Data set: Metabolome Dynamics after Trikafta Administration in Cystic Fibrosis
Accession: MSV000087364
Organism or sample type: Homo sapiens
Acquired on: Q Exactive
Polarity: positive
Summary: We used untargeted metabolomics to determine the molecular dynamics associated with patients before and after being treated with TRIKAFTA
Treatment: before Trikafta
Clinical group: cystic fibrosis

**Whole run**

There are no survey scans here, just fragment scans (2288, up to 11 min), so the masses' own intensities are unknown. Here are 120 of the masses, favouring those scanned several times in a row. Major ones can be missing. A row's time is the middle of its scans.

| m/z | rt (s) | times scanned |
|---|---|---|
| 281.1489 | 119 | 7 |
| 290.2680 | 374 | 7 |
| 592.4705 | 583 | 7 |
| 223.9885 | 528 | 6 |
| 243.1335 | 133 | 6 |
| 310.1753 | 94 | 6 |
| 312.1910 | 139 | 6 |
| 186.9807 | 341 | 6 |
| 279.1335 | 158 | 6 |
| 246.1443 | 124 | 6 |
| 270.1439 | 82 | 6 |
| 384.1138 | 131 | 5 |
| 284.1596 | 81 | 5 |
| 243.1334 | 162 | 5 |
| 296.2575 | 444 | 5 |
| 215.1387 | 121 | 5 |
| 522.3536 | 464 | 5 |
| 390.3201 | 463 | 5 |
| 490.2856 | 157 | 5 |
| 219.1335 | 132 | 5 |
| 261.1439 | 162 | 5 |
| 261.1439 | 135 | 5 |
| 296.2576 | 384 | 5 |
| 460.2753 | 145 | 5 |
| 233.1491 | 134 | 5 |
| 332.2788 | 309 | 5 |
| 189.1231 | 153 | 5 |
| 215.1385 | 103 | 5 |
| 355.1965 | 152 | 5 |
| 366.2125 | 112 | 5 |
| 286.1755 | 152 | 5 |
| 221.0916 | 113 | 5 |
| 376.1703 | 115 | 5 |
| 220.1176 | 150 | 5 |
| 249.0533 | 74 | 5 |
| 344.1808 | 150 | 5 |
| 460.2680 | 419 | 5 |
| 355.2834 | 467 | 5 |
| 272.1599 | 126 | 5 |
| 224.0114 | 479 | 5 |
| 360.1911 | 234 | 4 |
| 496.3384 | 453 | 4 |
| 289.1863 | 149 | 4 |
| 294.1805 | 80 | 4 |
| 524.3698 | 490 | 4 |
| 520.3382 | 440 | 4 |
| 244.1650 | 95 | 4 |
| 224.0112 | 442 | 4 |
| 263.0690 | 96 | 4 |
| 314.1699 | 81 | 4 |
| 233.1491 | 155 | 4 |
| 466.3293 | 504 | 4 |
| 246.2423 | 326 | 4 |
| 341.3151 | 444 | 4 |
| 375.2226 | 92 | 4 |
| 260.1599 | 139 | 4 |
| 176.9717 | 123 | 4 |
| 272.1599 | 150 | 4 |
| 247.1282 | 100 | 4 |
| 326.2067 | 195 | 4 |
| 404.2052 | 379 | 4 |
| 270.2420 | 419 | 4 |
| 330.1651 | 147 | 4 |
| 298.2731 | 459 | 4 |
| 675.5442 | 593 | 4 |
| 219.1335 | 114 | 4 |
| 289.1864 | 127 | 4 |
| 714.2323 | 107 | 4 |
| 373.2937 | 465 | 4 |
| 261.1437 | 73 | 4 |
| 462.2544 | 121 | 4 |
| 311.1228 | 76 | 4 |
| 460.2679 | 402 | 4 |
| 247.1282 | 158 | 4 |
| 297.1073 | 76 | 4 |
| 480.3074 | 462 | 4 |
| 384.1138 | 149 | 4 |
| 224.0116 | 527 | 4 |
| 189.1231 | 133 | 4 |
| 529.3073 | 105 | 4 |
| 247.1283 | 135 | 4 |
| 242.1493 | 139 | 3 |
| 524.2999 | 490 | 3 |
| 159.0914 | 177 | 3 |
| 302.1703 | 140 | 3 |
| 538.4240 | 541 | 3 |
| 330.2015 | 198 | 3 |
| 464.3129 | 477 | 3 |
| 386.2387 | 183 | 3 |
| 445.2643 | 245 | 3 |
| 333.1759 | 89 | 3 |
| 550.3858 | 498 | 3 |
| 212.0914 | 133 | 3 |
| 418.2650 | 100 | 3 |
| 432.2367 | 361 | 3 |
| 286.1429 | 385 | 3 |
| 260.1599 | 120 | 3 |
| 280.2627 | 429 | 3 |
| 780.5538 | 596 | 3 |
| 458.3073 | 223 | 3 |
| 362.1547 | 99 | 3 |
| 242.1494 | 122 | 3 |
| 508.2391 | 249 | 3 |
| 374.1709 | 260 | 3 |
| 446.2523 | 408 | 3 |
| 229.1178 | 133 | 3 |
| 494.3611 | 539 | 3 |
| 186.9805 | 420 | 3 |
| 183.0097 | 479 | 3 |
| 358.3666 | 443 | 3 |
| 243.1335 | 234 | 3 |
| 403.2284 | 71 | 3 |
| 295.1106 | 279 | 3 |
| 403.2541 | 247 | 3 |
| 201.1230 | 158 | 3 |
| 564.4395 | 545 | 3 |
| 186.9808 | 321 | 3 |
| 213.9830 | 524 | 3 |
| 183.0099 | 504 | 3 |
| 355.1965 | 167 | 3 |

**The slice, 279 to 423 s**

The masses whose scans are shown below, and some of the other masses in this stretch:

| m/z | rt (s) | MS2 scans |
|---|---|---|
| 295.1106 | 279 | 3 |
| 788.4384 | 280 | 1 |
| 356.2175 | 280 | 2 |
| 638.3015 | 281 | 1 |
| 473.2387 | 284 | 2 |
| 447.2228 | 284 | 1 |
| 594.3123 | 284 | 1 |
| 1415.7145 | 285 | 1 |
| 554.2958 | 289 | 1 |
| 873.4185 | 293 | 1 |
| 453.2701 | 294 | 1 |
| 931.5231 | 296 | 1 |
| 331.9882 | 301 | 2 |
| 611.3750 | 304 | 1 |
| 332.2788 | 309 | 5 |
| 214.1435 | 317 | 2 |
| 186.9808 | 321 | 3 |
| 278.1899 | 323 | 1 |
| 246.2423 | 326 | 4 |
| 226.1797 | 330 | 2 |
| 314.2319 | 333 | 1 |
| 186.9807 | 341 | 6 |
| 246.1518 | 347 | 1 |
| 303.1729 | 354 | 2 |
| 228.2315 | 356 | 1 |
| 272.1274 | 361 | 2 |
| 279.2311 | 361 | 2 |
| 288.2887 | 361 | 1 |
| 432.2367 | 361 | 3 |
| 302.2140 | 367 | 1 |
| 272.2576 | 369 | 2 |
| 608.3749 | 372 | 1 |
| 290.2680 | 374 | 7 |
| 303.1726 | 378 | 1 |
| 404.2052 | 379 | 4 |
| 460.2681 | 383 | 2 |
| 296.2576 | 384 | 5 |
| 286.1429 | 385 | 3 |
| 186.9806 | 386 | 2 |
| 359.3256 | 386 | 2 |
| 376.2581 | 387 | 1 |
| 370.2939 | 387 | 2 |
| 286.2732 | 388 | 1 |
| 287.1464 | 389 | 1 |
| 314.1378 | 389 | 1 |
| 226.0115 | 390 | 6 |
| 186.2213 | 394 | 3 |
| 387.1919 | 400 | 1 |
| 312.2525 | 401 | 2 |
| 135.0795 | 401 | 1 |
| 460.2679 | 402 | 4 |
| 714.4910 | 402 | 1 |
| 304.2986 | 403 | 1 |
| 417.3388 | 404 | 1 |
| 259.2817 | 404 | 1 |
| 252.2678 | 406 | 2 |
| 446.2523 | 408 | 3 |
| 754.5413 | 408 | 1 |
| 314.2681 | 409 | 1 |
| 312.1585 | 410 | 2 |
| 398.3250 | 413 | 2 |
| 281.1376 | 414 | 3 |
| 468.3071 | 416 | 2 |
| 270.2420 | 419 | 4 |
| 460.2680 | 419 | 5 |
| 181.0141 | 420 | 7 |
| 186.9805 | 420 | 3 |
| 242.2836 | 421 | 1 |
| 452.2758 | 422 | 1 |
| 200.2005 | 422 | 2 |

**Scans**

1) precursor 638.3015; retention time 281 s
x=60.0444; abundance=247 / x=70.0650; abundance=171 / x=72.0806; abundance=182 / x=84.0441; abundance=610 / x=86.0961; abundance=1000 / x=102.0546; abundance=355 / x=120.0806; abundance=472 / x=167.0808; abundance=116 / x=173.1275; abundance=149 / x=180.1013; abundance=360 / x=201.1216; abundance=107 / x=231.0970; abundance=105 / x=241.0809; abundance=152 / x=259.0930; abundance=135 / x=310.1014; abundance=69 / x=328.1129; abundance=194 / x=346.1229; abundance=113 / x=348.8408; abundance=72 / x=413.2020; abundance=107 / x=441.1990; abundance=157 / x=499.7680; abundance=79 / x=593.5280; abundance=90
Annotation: Tentative composition C29H44N5O11+.
Annotated peaks:
  60.0444 = C2H6NO+
  70.0650 = C4H8N+
  72.0806 = C4H10N+
  84.0441 = C4H6NO+
  86.0961 = C5H12N+
  102.0546 = C4H8NO2+
  120.0806 = C8H10N+
  167.0808 = C8H11N2O2+
  173.1275 = C8H17N2O2+
  180.1013 = C10H14NO2+
  231.0970 = C9H15N2O5+
  241.0809 = C10H13N2O5+
  310.1014 = C13H16N3O6+
  328.1129 = C13H18N3O7+

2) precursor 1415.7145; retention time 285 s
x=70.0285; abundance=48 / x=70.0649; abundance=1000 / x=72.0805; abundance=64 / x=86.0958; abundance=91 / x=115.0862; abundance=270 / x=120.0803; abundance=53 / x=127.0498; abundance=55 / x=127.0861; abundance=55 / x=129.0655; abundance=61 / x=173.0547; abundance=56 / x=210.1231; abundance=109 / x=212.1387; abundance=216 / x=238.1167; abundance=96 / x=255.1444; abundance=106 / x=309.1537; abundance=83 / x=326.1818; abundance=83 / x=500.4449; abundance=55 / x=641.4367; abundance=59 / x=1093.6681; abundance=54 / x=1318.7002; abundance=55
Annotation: Fragments with one fitting formula: 173.0547 C6H9N2O4+, 129.0655 C5H9N2O2+, 127.0861 C6H11N2O+, 127.0498 C5H7N2O2+, 120.0803 C8H10N+, 115.0862 C5H11N2O+, 86.0958 C5H12N+, 72.0805 C4H10N+, 70.0649 C4H8N+.

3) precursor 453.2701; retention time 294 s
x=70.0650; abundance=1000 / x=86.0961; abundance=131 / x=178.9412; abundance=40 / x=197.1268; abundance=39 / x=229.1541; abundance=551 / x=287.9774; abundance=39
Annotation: C22H37N4O6+; most likely C22H36N4O6 as [M+H]+. No structure assigned.
Annotated peaks:
  70.0650 = C4H8N+
  86.0961 = C5H12N+
  229.1541 = C11H21N2O3+

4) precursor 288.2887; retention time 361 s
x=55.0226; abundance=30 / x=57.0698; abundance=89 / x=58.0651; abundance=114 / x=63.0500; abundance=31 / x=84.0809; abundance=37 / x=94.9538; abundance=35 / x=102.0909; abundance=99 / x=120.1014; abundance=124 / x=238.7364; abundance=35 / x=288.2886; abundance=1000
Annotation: C17H38NO2+; most likely C17H38NO2 as [M]+. No structure assigned.
Chance of each structure for C17H38NO2 [M]+:
  dodecyl-bis(2-hydroxyethyl)-methylazanium, CCCCCCCCCCCC[N+](C)(CCO)CCO, p=0.50
  2,3-dihydroxypropyl-dodecyl-dimethylazanium, CCCCCCCCCCCC[N+](C)(C)CC(O)CO, p=0.06
  other, p=0.44
Annotated peaks:
  57.0698 = C4H9+
  58.0651 = C3H8N+
  84.0809 = C5H10N+
  102.0909 = C5H12NO+
  120.1014 = C5H14NO2+
  288.2886 = C17H38NO2+ (precursor)

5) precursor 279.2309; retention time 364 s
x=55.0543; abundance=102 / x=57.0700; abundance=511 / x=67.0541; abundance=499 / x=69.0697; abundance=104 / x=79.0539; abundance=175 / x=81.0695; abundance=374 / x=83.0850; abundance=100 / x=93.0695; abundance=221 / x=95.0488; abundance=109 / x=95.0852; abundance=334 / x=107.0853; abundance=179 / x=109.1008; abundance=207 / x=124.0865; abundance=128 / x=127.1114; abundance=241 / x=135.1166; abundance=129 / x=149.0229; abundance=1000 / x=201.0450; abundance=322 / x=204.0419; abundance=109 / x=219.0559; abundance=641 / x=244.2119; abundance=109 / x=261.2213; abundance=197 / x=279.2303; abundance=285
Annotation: The ion is C18H31O2+. Likely class: Fatty Acyls.
Annotated peaks:
  55.0543 = C4H7+
  57.0700 = C4H9+
  67.0541 = C5H7+
  69.0697 = C5H9+
  79.0539 = C6H7+
  81.0695 = C6H9+
  83.0850 = C6H11+
  93.0695 = C7H9+
  95.0488 = C6H7O+
  95.0852 = C7H11+
  107.0853 = C8H11+
  109.1008 = C8H13+
  127.1114 = C8H15O+
  135.1166 = C10H15+
  261.2213 = C18H29O+ (H2O lost)
  279.2303 = C18H31O2+ (precursor)

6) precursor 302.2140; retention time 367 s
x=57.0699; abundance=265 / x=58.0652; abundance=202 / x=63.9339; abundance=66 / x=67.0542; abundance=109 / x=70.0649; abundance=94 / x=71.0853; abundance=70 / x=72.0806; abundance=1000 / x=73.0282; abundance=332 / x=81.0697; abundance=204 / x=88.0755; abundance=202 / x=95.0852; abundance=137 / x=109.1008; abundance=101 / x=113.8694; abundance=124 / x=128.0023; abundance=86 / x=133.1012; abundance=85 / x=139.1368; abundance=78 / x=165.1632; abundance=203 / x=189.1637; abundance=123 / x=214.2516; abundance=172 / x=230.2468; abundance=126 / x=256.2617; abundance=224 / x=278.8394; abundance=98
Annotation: Fragments with one fitting formula: 165.1632 C12H21+, 109.1008 C8H13+, 95.0852 C7H11+, 88.0755 C4H10NO+, 81.0697 C6H9+, 73.0282 C3H5O2+, 72.0806 C4H10N+, 71.0853 C5H11+, 70.0649 C4H8N+, 67.0542 C5H7+, 58.0652 C3H8N+, 57.0699 C4H9+. Tentative formulas, best first: C16H32NO2S+, score 0.37.

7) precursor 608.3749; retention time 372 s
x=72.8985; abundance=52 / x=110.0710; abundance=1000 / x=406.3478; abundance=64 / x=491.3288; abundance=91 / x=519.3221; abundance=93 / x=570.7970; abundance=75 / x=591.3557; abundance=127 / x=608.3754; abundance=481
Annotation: C29H50N7O7+; most likely C29H49N7O7 as [M+H]+. No structure assigned. Likely class: Polypeptides. A better scan would help confirm this.
Chance of each structure for C29H49N7O7 [M+H]+:
  CCCCCCCCCCCCCC(=O)NCC(=O)NC(CC(N)=O)C(=O)NC(Cc1cnc[nH]1)C(=O)NC(C)C(=O)O (in silico), p=0.10
  other, p=0.90
Annotated peaks:
  110.0710 = C5H8N3+
  406.3478 = C18H44N7O3+
  608.3754 = C29H50N7O7+ (precursor)

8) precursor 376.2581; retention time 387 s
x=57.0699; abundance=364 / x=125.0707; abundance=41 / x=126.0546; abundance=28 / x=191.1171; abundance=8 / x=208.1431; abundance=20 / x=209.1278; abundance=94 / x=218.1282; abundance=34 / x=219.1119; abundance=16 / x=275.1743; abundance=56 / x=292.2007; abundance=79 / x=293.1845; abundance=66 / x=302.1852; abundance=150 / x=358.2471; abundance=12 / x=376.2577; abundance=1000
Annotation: Likely CC(C)(C)C(=O)Nc1cc(NC(=O)C(C)(C)C)cc(NC(=O)C(C)(C)C)c1 (C21H33N3O3, [M+H]+). Likely class: Benzene and substituted derivatives.
Chance of each structure for C21H33N3O3 [M+H]+:
  CC(C)(C)C(=O)Nc1cc(NC(=O)C(C)(C)C)cc(NC(=O)C(C)(C)C)c1, p=0.75
  other, p=0.25
Annotated peaks:
  57.0699 = C4H9+ (*C(C)(C)C)
  125.0707 = C6H9N2O+
  126.0546 = C6H8NO2+
  208.1431 = C11H18N3O+
  209.1278 = C11H17N2O2+
  218.1282 = C12H16N3O+
  219.1119 = C12H15N2O2+
  275.1743 = C16H23N2O2+ (*c1cc(NC(=O)C(C)(C)C)cc(NC(=O)C(C)(C)C)c1)
  292.2007 = C16H26N3O2+ (*Nc1cc(NC(=O)C(C)(C)C)cc(NC(=O)C(C)(C)C)c1)
  293.1845 = C16H25N2O3+ (C5H9N lost)
  302.1852 = C17H24N3O2+ (C4H10O lost)
  376.2577 = C21H34N3O3+ (precursor)

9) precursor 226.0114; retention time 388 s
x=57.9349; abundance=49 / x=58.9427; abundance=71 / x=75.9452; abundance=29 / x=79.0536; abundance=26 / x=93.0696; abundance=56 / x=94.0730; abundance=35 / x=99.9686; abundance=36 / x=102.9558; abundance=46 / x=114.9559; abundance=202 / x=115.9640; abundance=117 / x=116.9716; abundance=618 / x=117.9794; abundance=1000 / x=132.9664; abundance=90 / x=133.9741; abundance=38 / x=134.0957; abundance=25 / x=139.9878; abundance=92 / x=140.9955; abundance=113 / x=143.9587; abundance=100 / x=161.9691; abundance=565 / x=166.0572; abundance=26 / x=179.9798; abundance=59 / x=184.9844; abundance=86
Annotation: Likely inorganic or metal-containing ion.

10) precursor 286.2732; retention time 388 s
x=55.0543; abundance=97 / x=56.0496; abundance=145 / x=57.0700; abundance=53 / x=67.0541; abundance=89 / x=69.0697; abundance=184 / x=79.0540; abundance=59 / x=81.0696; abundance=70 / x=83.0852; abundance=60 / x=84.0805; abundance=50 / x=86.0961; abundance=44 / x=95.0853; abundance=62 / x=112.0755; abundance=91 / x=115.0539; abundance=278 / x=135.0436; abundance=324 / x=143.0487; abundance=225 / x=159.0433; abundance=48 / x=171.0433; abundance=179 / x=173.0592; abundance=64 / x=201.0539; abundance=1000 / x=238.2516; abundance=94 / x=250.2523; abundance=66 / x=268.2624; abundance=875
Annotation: C17H36NO2+; most likely C17H35NO2 as [M+H]+. No structure assigned.

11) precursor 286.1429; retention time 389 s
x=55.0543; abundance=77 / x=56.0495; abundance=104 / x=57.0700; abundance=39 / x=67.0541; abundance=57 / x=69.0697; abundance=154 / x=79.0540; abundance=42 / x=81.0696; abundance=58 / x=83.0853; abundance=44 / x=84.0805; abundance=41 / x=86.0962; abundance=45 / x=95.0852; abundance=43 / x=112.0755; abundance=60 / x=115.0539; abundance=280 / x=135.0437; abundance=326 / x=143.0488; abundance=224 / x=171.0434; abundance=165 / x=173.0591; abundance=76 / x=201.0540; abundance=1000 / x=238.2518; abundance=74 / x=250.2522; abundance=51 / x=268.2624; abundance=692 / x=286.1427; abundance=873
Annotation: [M+H]+ of C17H19NO3; best candidate, uncertain: Piperine, O=C(C=CC=Cc1ccc2c(c1)OCO2)N1CCCCC1. Likely class: Benzodioxoles.
Chance of each structure for C17H19NO3 [M+H]+:
  Piperine, O=C(C=CC=Cc1ccc2c(c1)OCO2)N1CCCCC1, p=0.62
  CC1CCCN1C(=O)C=CC=Cc1ccc2c(c1)OCO2, p=0.04
  O=C(C=CC=Cc1cccc2c1OCO2)N1CCCCC1, p=0.03
  other, p=0.31
Annotated peaks:
  55.0543 = C4H7+
  56.0495 = C3H6N+
  67.0541 = C5H7+
  69.0697 = C5H9+
  79.0540 = C6H7+
  81.0696 = C6H9+
  83.0853 = C6H11+
  84.0805 = C5H10N+
  86.0962 = C5H12N+
  95.0852 = C7H11+
  112.0755 = C6H10NO+
  115.0539 = C9H7+
  135.0437 = C8H7O2+
  143.0488 = C10H7O+
  171.0434 = C11H7O2+
  173.0591 = C11H9O2+
  201.0540 = C12H9O3+ (C5H11N lost)
  286.1427 = C17H20NO3+ (precursor)

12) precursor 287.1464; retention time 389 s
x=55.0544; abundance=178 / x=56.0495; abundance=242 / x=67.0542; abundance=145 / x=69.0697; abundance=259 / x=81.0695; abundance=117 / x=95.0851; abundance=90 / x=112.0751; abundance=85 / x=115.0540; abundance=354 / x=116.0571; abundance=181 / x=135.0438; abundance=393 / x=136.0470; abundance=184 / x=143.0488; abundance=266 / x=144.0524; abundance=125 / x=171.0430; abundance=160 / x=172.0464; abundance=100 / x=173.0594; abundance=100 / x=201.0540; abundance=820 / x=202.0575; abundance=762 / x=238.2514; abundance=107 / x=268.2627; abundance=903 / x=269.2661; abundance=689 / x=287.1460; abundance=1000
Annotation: The ion is C17H20NO3+. The selected precursor is its M+1 isotope peak.

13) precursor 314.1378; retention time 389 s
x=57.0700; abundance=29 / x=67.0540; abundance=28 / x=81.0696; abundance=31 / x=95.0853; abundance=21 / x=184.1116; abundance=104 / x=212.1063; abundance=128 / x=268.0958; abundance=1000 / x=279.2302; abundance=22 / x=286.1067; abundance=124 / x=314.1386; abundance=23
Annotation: Likely Coumarin 314, CCOC(=O)c1cc2cc3c4c(c2oc1=O)CCCN4CCC3 (C18H19NO4, [M+H]+). Likely class: Coumarins and derivatives.
Chance of each structure for C18H19NO4 [M+H]+:
  Coumarin 314, CCOC(=O)c1cc2cc3c4c(c2oc1=O)CCCN4CCC3, p=0.89
  other, p=0.11
Annotated peaks:
  184.1116 = C13H14N+
  212.1063 = C14H14NO+
  268.0958 = C16H14NO3+ (C2H6O lost)
  286.1067 = C16H16NO4+ (C2H4 lost)
  314.1386 = C18H20NO4+ (precursor)

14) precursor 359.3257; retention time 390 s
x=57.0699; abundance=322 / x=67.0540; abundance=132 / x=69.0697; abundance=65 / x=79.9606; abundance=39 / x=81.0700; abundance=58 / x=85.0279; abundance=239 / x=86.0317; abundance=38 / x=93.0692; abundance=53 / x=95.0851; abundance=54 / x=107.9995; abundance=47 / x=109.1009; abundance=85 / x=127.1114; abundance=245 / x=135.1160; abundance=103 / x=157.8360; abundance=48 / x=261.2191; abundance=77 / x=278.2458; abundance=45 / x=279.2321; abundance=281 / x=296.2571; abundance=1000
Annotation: Tentative composition C20H43N2O3+. The call may need more than this one scan.
Annotated peaks:
  57.0699 = C4H9+
  67.0540 = C5H7+
  69.0697 = C5H9+
  81.0700 = C6H9+
  85.0279 = C4H5O2+
  93.0692 = C7H9+
  95.0851 = C7H11+
  109.1009 = C8H13+
  127.1114 = C8H15O+
  135.1160 = C10H15+
  278.2458 = C18H32NO+
  296.2571 = C18H34NO2+

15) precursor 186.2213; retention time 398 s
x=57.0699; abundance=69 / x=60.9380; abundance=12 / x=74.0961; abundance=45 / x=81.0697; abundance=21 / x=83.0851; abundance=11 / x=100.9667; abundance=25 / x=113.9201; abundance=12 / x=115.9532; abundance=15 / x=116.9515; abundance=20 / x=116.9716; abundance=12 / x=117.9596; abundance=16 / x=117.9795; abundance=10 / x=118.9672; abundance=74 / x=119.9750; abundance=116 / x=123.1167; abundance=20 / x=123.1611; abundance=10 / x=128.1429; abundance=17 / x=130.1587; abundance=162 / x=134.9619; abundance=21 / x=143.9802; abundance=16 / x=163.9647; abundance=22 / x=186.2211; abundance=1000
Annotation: The ion is C12H28N+.

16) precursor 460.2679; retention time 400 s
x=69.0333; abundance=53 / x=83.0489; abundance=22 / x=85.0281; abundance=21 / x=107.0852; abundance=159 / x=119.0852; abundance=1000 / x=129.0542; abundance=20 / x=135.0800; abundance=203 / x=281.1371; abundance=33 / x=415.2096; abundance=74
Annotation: Tentative formulas, best first: C26H38NO6+, score 0.85. If C26H38NO6+: assigned ions: 415.2096 C24H31O6+, 135.0800 C9H11O+, 119.0852 C9H11+, 107.0852 C8H11+, 69.0333 C4H5O+. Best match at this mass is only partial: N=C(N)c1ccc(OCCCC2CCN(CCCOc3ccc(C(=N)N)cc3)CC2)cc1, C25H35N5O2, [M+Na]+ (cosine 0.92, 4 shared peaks).

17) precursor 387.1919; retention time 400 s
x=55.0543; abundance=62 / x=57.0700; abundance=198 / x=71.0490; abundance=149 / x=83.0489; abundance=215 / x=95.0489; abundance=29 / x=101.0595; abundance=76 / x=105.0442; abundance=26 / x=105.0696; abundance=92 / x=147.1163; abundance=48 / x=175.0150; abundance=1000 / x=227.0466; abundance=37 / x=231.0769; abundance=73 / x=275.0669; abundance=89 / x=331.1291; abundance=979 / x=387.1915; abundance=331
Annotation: Tentative composition C21H27N2O5+.
Annotated peaks:
  55.0543 = C4H7+
  57.0700 = C4H9+
  71.0490 = C4H7O+
  83.0489 = C5H7O+
  101.0595 = C5H9O2+
  105.0696 = C8H9+
  147.1163 = C11H15+
  331.1291 = C17H19N2O5+ (C4H8 lost)
  387.1915 = C21H27N2O5+ (precursor)

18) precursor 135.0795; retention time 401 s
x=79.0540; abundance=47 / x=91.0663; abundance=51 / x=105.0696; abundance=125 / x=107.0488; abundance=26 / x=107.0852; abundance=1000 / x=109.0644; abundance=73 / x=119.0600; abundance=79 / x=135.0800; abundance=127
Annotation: C9H11O+; most likely C9H10O as [M+H]+. No structure assigned. Likely class: Benzene and substituted derivatives.
Chance of each structure for C9H10O [M+H]+:
  3,4-Dimethylbenzaldehyde, Cc1ccc(C=O)cc1C, p=0.15
  2,4-Dimethylbenzaldehyde, Cc1ccc(C=O)c(C)c1, p=0.07
  3,5-Dimethylbenzaldehyde, Cc1cc(C)cc(C=O)c1, p=0.04
  other, p=0.74
Annotated peaks:
  79.0540 = C6H7+ (C3H4O lost)
  105.0696 = C8H9+ (CH2O lost)
  107.0852 = C8H11+ (CO lost)
  109.0644 = C7H9O+ (C2H2 lost)
  135.0800 = C9H11O+ (precursor)

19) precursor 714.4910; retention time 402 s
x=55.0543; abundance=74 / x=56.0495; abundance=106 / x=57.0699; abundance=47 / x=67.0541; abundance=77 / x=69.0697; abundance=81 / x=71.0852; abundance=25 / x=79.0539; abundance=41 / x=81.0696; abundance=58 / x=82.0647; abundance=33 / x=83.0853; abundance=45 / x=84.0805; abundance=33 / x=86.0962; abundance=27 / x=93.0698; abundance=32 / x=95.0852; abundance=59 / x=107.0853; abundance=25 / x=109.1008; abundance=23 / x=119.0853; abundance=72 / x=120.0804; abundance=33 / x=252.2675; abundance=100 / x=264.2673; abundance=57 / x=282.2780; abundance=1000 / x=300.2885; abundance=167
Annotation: Fragments with one fitting formula: 119.0853 C9H11+, 95.0852 C7H11+, 81.0696 C6H9+, 69.0697 C5H9+, 67.0541 C5H7+, 56.0495 C3H6N+, 55.0543 C4H7+. Tentative formulas, best first: C42H68NO8+, score 0.35.

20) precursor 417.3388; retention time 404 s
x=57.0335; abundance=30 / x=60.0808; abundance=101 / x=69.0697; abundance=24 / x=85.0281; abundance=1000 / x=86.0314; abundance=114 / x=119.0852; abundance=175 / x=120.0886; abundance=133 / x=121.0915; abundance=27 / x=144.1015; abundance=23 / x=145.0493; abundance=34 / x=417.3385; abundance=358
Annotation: A weak lead: CAR 16:0;O, C23H45NO5, [M+H]+. The selected precursor is its M+1 isotope peak.

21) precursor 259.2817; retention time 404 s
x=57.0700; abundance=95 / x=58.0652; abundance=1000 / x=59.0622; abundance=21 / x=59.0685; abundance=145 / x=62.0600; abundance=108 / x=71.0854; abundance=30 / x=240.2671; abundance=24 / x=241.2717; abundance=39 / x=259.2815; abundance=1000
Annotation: Fragments with one fitting formula: 58.0652 C3H8N+, 57.0700 C4H9+.

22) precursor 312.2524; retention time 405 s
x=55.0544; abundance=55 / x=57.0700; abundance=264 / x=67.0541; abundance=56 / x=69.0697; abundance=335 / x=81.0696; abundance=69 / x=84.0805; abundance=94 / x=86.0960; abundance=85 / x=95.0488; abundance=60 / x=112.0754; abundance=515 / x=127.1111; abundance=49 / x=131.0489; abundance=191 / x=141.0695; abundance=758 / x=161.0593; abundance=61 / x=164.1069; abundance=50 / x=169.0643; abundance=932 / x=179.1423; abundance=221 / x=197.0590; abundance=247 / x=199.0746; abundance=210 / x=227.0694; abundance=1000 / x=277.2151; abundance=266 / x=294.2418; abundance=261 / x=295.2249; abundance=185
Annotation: The ion is C18H34NO3+.
Annotated peaks:
  55.0544 = C4H7+
  57.0700 = C4H9+
  67.0541 = C5H7+
  69.0697 = C5H9+
  81.0696 = C6H9+
  95.0488 = C6H7O+
  127.1111 = C8H15O+
  131.0489 = C9H7O+
  141.0695 = C11H9+
  164.1069 = C10H14NO+
  179.1423 = C12H19O+
  277.2151 = C18H29O2+ (H2O + NH3 lost)
  294.2418 = C18H32NO2+ (H2O lost)
  295.2249 = C18H31O3+ (NH3 lost)

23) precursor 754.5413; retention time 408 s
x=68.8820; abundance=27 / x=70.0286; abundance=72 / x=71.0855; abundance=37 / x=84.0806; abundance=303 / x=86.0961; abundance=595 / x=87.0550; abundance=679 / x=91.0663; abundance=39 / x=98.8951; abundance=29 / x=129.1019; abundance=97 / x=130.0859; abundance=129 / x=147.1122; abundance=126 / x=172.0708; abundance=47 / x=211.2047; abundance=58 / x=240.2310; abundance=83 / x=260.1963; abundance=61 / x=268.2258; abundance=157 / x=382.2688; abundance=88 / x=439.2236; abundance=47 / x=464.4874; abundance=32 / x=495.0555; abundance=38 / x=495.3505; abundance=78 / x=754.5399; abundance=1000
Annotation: C38H72N7O8+; most likely C38H71N7O8 as [M+H]+. No structure assigned.
Annotated peaks:
  70.0286 = C3H4NO+
  71.0855 = C5H11+
  84.0806 = C5H10N+
  86.0961 = C5H12N+
  87.0550 = C3H7N2O+
  129.1019 = C6H13N2O+
  130.0859 = C6H12NO2+
  147.1122 = C6H15N2O2+
  172.0708 = C6H10N3O3+
  211.2047 = C14H27O+
  240.2310 = C15H30NO+
  260.1963 = C12H26N3O3+
  268.2258 = C16H30NO2+
  754.5399 = C38H72N7O8+ (precursor)

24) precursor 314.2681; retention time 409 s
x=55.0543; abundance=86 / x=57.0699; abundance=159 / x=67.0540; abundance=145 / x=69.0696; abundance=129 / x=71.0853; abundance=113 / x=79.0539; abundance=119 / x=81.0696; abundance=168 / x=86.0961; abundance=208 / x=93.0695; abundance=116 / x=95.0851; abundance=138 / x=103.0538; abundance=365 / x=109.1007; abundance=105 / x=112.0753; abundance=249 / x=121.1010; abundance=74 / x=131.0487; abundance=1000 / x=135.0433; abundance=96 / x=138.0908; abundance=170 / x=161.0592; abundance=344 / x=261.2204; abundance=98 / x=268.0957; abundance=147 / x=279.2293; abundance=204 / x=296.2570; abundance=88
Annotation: The ion is C18H36NO3+. Likely class: Fatty Acyls.
Annotated peaks:
  55.0543 = C4H7+
  57.0699 = C4H9+
  67.0540 = C5H7+
  69.0696 = C5H9+
  71.0853 = C5H11+
  79.0539 = C6H7+
  81.0696 = C6H9+
  93.0695 = C7H9+
  95.0851 = C7H11+
  103.0538 = C8H7+
  109.1007 = C8H13+
  121.1010 = C9H13+
  261.2204 = C18H29O+ (2 H2O + NH3 lost)
  296.2570 = C18H34NO2+ (H2O lost)

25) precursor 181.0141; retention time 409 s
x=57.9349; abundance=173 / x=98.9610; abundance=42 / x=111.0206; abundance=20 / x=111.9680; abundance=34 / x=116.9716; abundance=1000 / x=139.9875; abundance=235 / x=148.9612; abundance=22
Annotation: Likely inorganic or metal-containing ion.

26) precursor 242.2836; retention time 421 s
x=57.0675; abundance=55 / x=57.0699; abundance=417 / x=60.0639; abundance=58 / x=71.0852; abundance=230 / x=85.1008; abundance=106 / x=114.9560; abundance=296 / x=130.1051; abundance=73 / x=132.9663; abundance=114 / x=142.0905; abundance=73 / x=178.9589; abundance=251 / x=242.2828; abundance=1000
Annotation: The ion is C16H36N+.

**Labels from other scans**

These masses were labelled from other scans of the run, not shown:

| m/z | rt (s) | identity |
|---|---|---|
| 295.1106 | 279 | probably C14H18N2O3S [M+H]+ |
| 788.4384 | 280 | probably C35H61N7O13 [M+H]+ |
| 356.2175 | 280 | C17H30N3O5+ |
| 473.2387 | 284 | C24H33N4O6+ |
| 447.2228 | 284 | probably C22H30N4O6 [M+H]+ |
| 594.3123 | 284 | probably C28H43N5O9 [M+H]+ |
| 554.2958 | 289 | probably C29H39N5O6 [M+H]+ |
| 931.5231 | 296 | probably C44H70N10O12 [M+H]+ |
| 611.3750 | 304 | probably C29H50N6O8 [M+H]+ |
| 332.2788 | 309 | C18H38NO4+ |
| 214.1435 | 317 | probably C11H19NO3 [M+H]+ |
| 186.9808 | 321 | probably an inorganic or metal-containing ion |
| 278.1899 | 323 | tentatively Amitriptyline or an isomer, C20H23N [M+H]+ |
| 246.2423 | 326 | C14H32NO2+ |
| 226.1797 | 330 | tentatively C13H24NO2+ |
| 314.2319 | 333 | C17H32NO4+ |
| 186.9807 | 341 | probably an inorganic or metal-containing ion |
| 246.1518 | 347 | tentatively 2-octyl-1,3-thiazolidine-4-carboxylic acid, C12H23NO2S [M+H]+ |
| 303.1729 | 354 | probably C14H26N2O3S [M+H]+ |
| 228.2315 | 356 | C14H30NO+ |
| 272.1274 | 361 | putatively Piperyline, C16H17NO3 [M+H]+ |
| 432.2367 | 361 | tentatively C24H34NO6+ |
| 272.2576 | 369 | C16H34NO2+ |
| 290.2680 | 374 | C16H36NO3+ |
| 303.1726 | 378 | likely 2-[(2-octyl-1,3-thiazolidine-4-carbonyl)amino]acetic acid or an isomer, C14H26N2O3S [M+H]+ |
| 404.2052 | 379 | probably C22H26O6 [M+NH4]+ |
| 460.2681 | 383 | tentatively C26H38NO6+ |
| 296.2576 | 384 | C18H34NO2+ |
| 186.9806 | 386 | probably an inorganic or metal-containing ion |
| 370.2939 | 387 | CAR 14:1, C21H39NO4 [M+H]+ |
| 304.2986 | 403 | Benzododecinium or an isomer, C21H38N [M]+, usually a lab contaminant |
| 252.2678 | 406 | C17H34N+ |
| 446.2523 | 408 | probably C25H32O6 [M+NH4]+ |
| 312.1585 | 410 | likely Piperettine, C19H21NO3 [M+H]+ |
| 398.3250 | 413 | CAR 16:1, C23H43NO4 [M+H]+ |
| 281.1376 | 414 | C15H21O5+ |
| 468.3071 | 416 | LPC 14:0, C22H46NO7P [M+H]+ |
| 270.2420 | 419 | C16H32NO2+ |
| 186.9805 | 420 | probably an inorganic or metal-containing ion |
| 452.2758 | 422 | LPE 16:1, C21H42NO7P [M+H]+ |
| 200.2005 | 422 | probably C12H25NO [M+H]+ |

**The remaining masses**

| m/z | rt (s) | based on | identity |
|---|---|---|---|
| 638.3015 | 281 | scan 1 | tentatively C29H44N5O11+ |
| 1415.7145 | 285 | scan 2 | unassigned |
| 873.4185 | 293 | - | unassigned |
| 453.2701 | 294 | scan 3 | probably C22H36N4O6 [M+H]+ |
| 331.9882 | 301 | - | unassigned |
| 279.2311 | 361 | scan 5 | C18H31O2+ |
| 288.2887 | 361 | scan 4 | probably C17H38NO2 [M]+ |
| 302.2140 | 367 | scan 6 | unassigned |
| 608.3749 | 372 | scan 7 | probably C29H49N7O7 [M+H]+ |
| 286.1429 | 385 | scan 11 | tentatively Piperine, C17H19NO3 [M+H]+ |
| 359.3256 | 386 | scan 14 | tentatively C20H43N2O3+ |
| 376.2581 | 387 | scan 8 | likely CC(C)(C)C(=O)Nc1cc(NC(=O)C(C)(C)C)cc(NC(=O)C(C)(C)C)c1, C21H33N3O3 [M+H]+, usually a lab contaminant |
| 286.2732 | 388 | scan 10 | probably C17H35NO2 [M+H]+ |
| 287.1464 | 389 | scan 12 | perhaps an isotope peak of C17H20NO3+ |
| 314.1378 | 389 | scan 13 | likely Coumarin 314, C18H19NO4 [M+H]+, usually a lab contaminant |
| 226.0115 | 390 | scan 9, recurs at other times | probably an inorganic or metal-containing ion (perhaps background, or a peak's tail) |
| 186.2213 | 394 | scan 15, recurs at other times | probably C12H28N+ (perhaps background, or a peak's tail) |
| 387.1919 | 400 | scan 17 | tentatively C21H27N2O5+ |
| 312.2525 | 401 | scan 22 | C18H34NO3+ |
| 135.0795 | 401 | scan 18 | probably C9H10O [M+H]+ |
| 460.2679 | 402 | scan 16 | unassigned |
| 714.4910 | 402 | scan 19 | unassigned |
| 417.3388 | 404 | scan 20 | perhaps an isotope peak of C23H46NO5+ |
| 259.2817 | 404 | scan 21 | unassigned |
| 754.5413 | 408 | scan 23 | probably C38H71N7O8 [M+H]+ |
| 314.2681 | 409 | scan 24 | C18H36NO3+ |
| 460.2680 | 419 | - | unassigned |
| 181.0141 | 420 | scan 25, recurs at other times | probably an inorganic or metal-containing ion (perhaps background, or a peak's tail) |
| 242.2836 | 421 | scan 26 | probably C16H36N+ |